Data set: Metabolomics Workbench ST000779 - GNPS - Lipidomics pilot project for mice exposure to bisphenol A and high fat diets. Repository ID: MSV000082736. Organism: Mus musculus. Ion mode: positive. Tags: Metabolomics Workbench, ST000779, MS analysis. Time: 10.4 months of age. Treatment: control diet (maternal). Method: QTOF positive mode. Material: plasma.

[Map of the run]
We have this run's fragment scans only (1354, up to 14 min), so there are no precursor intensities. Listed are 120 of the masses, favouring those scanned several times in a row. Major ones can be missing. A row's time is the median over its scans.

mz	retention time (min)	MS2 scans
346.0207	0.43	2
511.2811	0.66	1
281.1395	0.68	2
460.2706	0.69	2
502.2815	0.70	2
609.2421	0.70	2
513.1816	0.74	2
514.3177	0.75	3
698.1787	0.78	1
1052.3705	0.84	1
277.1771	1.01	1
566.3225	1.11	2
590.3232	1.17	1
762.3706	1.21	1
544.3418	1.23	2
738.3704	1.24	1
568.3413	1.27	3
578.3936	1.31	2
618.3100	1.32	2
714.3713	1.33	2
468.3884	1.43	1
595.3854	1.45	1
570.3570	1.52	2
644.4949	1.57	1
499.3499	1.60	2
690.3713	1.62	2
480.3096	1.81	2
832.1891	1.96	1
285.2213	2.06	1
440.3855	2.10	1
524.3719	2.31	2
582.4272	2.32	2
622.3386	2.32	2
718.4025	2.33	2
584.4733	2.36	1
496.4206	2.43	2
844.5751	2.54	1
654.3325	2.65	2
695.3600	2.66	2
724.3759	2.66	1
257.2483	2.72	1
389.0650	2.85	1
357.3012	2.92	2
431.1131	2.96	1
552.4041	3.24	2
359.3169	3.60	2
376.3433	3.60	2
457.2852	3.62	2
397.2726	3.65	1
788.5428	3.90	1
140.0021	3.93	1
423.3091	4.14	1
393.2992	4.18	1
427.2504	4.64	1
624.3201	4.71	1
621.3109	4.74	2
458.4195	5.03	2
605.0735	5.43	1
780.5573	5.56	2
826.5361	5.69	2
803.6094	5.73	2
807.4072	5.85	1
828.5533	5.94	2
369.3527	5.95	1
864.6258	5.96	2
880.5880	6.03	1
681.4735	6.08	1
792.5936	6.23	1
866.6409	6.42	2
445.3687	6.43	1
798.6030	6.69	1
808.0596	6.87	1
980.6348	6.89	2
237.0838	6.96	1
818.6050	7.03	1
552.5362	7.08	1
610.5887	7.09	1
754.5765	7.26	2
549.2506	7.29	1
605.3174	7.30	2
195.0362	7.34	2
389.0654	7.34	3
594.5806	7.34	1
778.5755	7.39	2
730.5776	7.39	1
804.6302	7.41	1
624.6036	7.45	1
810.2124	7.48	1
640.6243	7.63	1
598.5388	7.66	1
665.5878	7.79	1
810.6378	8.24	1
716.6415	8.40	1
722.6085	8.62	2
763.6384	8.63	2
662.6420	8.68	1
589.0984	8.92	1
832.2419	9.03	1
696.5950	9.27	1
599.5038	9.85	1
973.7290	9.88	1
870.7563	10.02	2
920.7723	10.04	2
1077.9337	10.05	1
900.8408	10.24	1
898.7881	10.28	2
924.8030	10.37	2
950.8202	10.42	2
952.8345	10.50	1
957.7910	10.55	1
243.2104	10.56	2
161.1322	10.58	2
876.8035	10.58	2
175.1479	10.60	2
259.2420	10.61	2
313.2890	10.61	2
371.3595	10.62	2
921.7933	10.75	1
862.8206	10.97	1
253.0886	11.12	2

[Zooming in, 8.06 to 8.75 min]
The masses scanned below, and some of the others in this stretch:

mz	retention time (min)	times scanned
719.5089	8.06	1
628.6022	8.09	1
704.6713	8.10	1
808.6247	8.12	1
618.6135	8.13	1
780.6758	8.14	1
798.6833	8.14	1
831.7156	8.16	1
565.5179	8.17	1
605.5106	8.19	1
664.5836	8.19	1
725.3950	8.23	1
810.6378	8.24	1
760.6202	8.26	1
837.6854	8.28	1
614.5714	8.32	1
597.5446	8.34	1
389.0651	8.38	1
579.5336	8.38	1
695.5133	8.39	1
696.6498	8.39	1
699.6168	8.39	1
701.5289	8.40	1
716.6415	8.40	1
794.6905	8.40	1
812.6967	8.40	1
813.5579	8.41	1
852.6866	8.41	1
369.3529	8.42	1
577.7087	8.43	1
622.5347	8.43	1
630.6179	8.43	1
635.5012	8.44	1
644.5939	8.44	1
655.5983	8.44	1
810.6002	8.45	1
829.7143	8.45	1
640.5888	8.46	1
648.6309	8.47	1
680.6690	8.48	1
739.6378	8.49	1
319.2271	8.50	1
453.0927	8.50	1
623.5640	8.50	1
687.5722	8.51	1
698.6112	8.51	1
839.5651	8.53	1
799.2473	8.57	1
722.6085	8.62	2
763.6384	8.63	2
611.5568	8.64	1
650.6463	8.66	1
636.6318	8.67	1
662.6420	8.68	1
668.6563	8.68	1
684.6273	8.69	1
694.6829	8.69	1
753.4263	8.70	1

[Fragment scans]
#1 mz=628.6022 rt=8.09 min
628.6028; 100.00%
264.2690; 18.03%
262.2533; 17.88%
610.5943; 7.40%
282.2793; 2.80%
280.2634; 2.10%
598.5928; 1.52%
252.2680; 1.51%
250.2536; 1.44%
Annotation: Ion formula C42H78NO2+; adduct and structure open. Confidence 0.99. Likely class: Sphingolipids.
Annotated peaks: 628.6028 C42H78NO2+ (precursor); 610.5943 C42H76NO+; 598.5928 C41H76NO+; 282.2793 C18H36NO+; 280.2634 C18H34NO+; 264.2690 C18H34N+; 262.2533 C18H32N+; 252.2680 C17H34N+; 250.2536 C17H32N+

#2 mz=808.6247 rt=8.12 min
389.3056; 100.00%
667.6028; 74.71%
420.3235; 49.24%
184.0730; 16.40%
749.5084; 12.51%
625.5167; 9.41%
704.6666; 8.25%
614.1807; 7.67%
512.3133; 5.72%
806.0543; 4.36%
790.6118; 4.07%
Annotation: Ion formula C47H87NO7P+; adduct and structure open. Confidence 0.99. Likely class: Glycerophospholipids.
Annotated peaks: 790.6118 C47H85NO6P+; 667.6028 C45H79O3+; 625.5167 C34H74O7P+; 512.3133 C27H47NO6P+; 420.3235 C22H47NO4P+; 389.3056 C25H41O3+; 184.0730 C5H15NO4P+

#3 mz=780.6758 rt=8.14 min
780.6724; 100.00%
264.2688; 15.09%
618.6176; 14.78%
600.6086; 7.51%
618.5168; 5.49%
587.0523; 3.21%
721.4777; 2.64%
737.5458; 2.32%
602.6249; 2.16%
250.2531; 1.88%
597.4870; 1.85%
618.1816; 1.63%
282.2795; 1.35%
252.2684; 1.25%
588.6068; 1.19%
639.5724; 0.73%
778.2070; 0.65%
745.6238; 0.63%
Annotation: Ion C47H90NO7+, likely [M+H-H2O]+ of C47H91NO8; structure open. Confidence 0.93.
Annotated peaks: 780.6724 C47H90NO7+ (precursor); 618.6176 C41H80NO2+; 602.6249 C41H80NO+; 600.6086 C41H78NO+; 588.6068 C40H78NO+; 282.2795 C18H36NO+; 264.2688 C18H34N+; 252.2684 C17H34N+; 250.2531 C17H32N+

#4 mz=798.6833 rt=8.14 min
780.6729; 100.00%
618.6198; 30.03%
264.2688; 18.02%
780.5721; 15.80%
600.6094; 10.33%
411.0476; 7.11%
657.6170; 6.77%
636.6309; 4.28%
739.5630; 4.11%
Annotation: Elutes with scan 3, and the two masses fit one molecule, C47H91NO8, as [M+H-H2O]+ there and [M+H]+ here. That would make the ion C47H92NO8+.
Annotated peaks: 780.6729 C47H90NO7+; 657.6170 C44H81O3+; 636.6309 C41H82NO3+; 618.6198 C41H80NO2+; 600.6094 C41H78NO+; 264.2688 C18H34N+

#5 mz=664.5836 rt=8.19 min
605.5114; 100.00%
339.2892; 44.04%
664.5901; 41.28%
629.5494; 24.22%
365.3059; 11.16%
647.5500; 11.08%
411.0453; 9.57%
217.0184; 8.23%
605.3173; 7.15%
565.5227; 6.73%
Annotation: Neutral losses: H2O + NH3 to 629.5494, C3H9N to 605.5114.

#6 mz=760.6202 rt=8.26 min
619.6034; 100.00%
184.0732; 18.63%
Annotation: Ion formula C43H87NO7P+; adduct and structure open. Confidence 0.90. Likely class: Glycerophospholipids. This scan alone may not settle the call.
Annotated peaks: 619.6034 C41H79O3+; 184.0732 C5H15NO4P+

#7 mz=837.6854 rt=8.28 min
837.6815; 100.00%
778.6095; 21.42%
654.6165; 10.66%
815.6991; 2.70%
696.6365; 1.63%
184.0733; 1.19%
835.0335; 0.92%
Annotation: Lipid SM 42:1;O2 (C47H95N2O6P, [M+Na]+); chains and positions are not fixed. Confidence 0.93.
Annotated peaks: 837.6815 C47H95N2NaO6P+ (precursor); 778.6095 C44H86NNaO6P+; 654.6165 C42H81NNaO2+

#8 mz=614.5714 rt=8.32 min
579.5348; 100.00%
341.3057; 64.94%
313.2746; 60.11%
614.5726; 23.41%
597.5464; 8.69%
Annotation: The fragments point to diacylglycerol: DG 16:0_18:0, C37H72O5, [M+NH4]+.
Annotated peaks: 614.5726 C37H76NO5+ (precursor); 597.5464 C37H73O5+; 579.5348 C37H71O4+; 341.3057 C21H41O3+; 313.2746 C19H37O3+

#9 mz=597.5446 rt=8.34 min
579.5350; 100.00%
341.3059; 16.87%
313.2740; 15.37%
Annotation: Comes out with scan 8, and together they fit one molecule, C37H72O5, as [M+NH4]+ there and [M+H]+ here. The ion is then C37H73O5+.
Annotated peaks: 579.5350 C37H71O4+; 341.3059 C21H41O3+; 313.2740 C19H37O3+

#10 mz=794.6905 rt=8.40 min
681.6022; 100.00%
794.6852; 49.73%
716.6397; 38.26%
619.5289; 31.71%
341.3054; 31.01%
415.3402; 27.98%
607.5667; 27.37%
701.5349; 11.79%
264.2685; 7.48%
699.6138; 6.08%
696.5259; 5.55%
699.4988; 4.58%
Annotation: A weak lead: HexCer 42:1;O2, C48H93NO8, [M+H-H2O]+. Confidence 0.56.
Annotated peaks: 794.6852 C48H92NO7+ (precursor); 716.6397 C42H86NO7+; 699.6138 C42H83O7+; 681.6022 C42H81O6+; 619.5289 C39H71O5+; 607.5667 C39H75O4+; 341.3054 C21H41O3+; 264.2685 C18H34N+

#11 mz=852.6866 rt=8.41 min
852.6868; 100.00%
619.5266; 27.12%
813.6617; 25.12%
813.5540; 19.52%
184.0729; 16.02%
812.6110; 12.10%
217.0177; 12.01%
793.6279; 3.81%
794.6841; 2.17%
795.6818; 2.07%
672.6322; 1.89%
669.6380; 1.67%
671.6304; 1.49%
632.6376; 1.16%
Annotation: [M+H]+ of PC O-42:4, C50H94NO7P (rule-based lipid annotation).
Annotated peaks: 852.6868 C50H95NO7P+ (precursor); 794.6841 C48H93NO5P+; 672.6322 C44H82NO3+; 632.6376 C42H82NO2+; 619.5266 C39H72O3P+

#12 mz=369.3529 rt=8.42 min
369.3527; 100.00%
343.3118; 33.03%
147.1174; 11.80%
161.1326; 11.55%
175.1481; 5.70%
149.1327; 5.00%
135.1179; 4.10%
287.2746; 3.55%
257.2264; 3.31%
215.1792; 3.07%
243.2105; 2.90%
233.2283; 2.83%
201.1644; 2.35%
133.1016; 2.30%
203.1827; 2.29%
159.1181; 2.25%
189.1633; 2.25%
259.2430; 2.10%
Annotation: Ion formula C27H45+; adduct and structure open. Confidence 1.00. Likely class: Steroids and steroid derivatives.
Annotated peaks: 369.3527 C27H45+ (precursor); 287.2746 C21H35+; 259.2430 C19H31+; 257.2264 C19H29+; 243.2105 C18H27+; 233.2283 C17H29+; 215.1792 C16H23+; 201.1644 C15H21+; 175.1481 C13H19+; 161.1326 C12H17+; 159.1181 C12H15+; 149.1327 C11H17+; 147.1174 C11H15+; 135.1179 C10H15+; 133.1016 C10H13+

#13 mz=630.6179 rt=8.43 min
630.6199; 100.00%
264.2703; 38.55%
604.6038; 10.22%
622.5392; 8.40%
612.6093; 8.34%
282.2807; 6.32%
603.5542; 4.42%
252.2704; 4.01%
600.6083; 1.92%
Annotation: Ion formula C42H80NO2+; adduct and structure open. Confidence 1.00. Likely class: Sphingolipids.
Annotated peaks: 630.6199 C42H80NO2+ (precursor); 612.6093 C42H78NO+; 604.6038 C40H78NO2+; 600.6083 C41H78NO+; 282.2807 C18H36NO+; 264.2703 C18H34N+; 252.2704 C17H34N+

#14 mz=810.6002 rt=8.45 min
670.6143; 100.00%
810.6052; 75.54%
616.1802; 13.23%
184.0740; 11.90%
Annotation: Ion C46H85NO8P+, likely [M+H]+ of C46H84NO8P; structure open. Confidence 0.78.
Annotated peaks: 810.6052 C46H85NO8P+ (precursor); 670.6143 C44H80NO3+; 184.0740 C5H15NO4P+

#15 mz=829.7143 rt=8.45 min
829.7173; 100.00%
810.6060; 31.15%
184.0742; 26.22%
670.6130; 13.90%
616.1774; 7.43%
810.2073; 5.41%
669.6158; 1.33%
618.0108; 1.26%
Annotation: SM 43:1;O2, C48H97N2O6P, [M+H]+; sphingomyelin by its class-specific fragments.
Annotated peaks: 829.7173 C48H98N2O6P+ (precursor); 184.0742 C5H15NO4P+

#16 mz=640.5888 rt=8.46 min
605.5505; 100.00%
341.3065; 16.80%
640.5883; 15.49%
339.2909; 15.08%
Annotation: Ion C39H78NO5+, likely [M+NH4]+ of C39H74O5; structure open. Confidence 1.00. Likely class: Glycerolipids.
Annotated peaks: 640.5883 C39H78NO5+ (precursor); 605.5505 C39H73O4+; 341.3065 C21H41O3+; 339.2909 C21H39O3+

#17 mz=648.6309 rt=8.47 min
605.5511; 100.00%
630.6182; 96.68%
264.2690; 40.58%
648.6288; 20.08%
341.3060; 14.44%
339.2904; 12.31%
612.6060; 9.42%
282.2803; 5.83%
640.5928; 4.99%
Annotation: [M+H]+ of Cer 18:1;O2/24:1, C42H81NO3 (rule-based lipid annotation).
Annotated peaks: 648.6288 C42H82NO3+ (precursor); 630.6182 C42H80NO2+; 341.3060 C21H41O3+; 339.2904 C21H39O3+; 282.2803 C18H36NO+; 264.2690 C18H34N+

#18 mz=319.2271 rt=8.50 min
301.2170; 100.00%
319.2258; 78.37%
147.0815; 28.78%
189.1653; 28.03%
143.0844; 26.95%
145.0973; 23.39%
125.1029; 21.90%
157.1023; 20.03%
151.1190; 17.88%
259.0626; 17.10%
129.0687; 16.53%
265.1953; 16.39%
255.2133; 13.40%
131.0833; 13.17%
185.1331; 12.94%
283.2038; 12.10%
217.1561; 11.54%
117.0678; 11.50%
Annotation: Ion formula C20H31O3+; adduct and structure open.

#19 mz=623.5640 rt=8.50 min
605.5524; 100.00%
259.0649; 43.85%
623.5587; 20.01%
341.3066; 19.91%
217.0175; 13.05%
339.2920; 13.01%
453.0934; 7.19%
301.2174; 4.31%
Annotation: Elutes with scan 16, and the two masses fit one molecule, C39H74O5, as [M+NH4]+ there and [M+H]+ here. The ion is then C39H75O5+.
Annotated peaks: 623.5587 C39H75O5+ (precursor); 605.5524 C39H73O4+; 341.3066 C21H41O3+; 339.2920 C21H39O3+; 301.2174 C20H29O2+

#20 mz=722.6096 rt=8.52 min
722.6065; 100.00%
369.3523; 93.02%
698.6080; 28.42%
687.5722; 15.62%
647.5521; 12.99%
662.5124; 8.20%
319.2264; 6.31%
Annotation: Probably CE 20:4;O2, C47H76O4, as [M+NH4]+. Confidence 0.89.
Annotated peaks: 722.6065 C47H80NO4+ (precursor); 687.5722 C47H75O3+; 369.3523 C27H45+; 319.2264 C20H31O3+

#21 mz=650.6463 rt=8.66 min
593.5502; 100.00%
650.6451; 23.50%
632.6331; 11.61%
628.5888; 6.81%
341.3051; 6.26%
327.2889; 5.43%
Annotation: Ion formula probably C42H84NO3+. Some main peaks are unassigned, so the spectrum may be mixed.

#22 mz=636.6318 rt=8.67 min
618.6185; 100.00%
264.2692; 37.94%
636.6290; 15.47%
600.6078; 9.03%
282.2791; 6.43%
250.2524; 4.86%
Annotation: Cer 18:1;O2/23:0, C41H81NO3, [M+H]+; ceramide by its class-specific fragments.
Annotated peaks: 636.6290 C41H82NO3+ (precursor); 618.6185 C41H80NO2+; 600.6078 C41H78NO+; 282.2791 C18H36NO+; 264.2692 C18H34N+; 250.2524 C17H32N+

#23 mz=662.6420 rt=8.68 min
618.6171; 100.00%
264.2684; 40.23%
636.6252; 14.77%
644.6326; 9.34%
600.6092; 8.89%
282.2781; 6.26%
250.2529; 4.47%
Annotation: Ion formula probably C43H84NO3+. Confidence 0.76.
Annotated peaks: 618.6171 C41H80NO2+; 600.6092 C41H78NO+; 264.2684 C18H34N+; 250.2529 C17H32N+

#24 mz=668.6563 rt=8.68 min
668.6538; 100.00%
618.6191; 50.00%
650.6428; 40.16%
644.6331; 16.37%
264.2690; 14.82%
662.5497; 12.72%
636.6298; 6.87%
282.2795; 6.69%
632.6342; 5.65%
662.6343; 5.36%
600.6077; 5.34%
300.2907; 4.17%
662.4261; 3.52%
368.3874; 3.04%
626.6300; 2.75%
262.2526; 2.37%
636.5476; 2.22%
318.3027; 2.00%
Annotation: Probably Cer 42:0;O3, C42H85NO4, as [M+H]+. Confidence 0.73.
Annotated peaks: 668.6538 C42H86NO4+ (precursor); 636.6298 C41H82NO3+; 632.6342 C42H82NO2+; 618.6191 C41H80NO2+; 600.6077 C41H78NO+; 318.3027 C18H40NO3+; 300.2907 C18H38NO2+; 282.2795 C18H36NO+; 264.2690 C18H34N+; 262.2526 C18H32N+

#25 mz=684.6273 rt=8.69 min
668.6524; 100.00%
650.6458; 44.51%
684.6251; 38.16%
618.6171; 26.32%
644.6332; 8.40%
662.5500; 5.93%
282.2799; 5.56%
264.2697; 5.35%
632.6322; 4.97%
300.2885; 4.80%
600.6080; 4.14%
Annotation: Reads as inorganic or metal-containing ion. Confidence 0.80.

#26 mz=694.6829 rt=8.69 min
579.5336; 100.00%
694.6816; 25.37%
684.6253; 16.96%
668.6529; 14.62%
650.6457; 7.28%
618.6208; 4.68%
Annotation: Reads as inorganic or metal-containing ion. Confidence 0.80.

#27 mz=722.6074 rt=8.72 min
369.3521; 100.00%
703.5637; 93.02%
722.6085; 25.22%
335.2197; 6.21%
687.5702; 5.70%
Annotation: Ion C47H80NO4+, likely [M+NH4]+ of C47H76O4; structure open. Confidence 0.86. Likely class: Steroids and steroid derivatives.
Annotated peaks: 722.6085 C47H80NO4+ (precursor); 687.5702 C47H75O3+; 369.3521 C27H45+

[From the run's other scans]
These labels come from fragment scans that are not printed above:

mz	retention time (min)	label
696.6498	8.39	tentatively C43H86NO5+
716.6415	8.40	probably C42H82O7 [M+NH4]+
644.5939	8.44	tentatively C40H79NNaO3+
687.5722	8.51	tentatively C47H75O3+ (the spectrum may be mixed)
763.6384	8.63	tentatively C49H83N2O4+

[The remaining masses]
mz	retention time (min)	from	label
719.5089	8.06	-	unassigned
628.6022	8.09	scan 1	C42H78NO2+
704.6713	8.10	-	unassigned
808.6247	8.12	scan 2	C47H87NO7P+
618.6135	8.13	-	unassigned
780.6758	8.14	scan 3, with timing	probably [M+H-H2O]+ of the molecule that gives 798.6833 (C47H91NO8)
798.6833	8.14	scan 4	probably C47H91NO8 [M+H]+
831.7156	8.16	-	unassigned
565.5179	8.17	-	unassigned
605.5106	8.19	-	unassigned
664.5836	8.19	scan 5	unassigned
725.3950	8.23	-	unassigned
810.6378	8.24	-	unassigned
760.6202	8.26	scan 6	probably C43H87NO7P+
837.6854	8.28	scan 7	SM 42:1;O2, C47H95N2O6P [M+Na]+
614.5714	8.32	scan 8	DG 16:0_18:0, C37H72O5 [M+NH4]+
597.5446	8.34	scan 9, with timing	probably [M+H]+ of the molecule that gives 614.5714 (DG 16:0_18:0)
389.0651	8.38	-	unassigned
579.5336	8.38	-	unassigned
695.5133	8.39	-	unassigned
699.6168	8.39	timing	probably [M+H]+ of the molecule that gives 716.6415 (C42H82O7)
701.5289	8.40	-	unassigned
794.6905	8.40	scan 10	tentatively HexCer 42:1;O2, C48H93NO8 [M+H-H2O]+
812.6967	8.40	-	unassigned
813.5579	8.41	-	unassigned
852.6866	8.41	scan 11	PC O-42:4, C50H94NO7P [M+H]+
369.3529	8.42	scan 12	C27H45+
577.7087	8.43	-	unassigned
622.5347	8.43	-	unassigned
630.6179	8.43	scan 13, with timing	probably [M+H-H2O]+ of the molecule that gives 648.6309 (Cer 18:1;O2/24:1)
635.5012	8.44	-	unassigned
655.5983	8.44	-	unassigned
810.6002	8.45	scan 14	probably C46H84NO8P [M+H]+
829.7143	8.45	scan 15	SM 43:1;O2, C48H97N2O6P [M+H]+
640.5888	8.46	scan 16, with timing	probably [M+NH4]+ of the molecule that gives 623.5640 (C39H74O5)
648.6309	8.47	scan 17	Cer 18:1;O2/24:1, C42H81NO3 [M+H]+
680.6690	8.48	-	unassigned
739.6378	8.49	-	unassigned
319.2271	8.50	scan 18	probably C20H31O3+
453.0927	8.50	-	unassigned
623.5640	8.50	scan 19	probably C39H74O5 [M+H]+
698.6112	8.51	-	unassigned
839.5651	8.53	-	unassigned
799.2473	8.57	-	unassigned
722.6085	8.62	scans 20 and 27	likely CE 20:4;O2, C47H76O4 [M+NH4]+
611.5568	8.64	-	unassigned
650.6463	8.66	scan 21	tentatively C42H84NO3+ (the spectrum may be mixed)
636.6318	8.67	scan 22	Cer 18:1;O2/23:0, C41H81NO3 [M+H]+
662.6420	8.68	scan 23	tentatively C43H84NO3+
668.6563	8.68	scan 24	likely Cer 42:0;O3, C42H85NO4 [M+H]+
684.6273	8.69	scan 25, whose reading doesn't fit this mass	unassigned
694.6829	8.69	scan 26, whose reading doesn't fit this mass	unassigned
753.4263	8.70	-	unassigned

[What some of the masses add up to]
- At 8.14 min, 2 masses probably come from one molecule, C47H91NO8: 798.6833 [M+H]+ and 780.6758 [M+H-H2O]+.
- At 8.32 min, 2 masses probably come from one molecule, DG 16:0_18:0 (C37H72O5): 614.5714 [M+NH4]+ and 597.5446 [M+H]+.
- At 8.40 min, 2 masses probably come from one molecule, C42H82O7: 716.6415 [M+NH4]+ and 699.6168 [M+H]+.
- At 8.47 min, 2 masses probably come from one molecule, Cer 18:1;O2/24:1 (C42H81NO3): 648.6309 [M+H]+ and 630.6179 [M+H-H2O]+.
- At 8.50 min, 2 masses probably come from one molecule, C39H74O5: 623.5640 [M+H]+ and 640.5888 [M+NH4]+.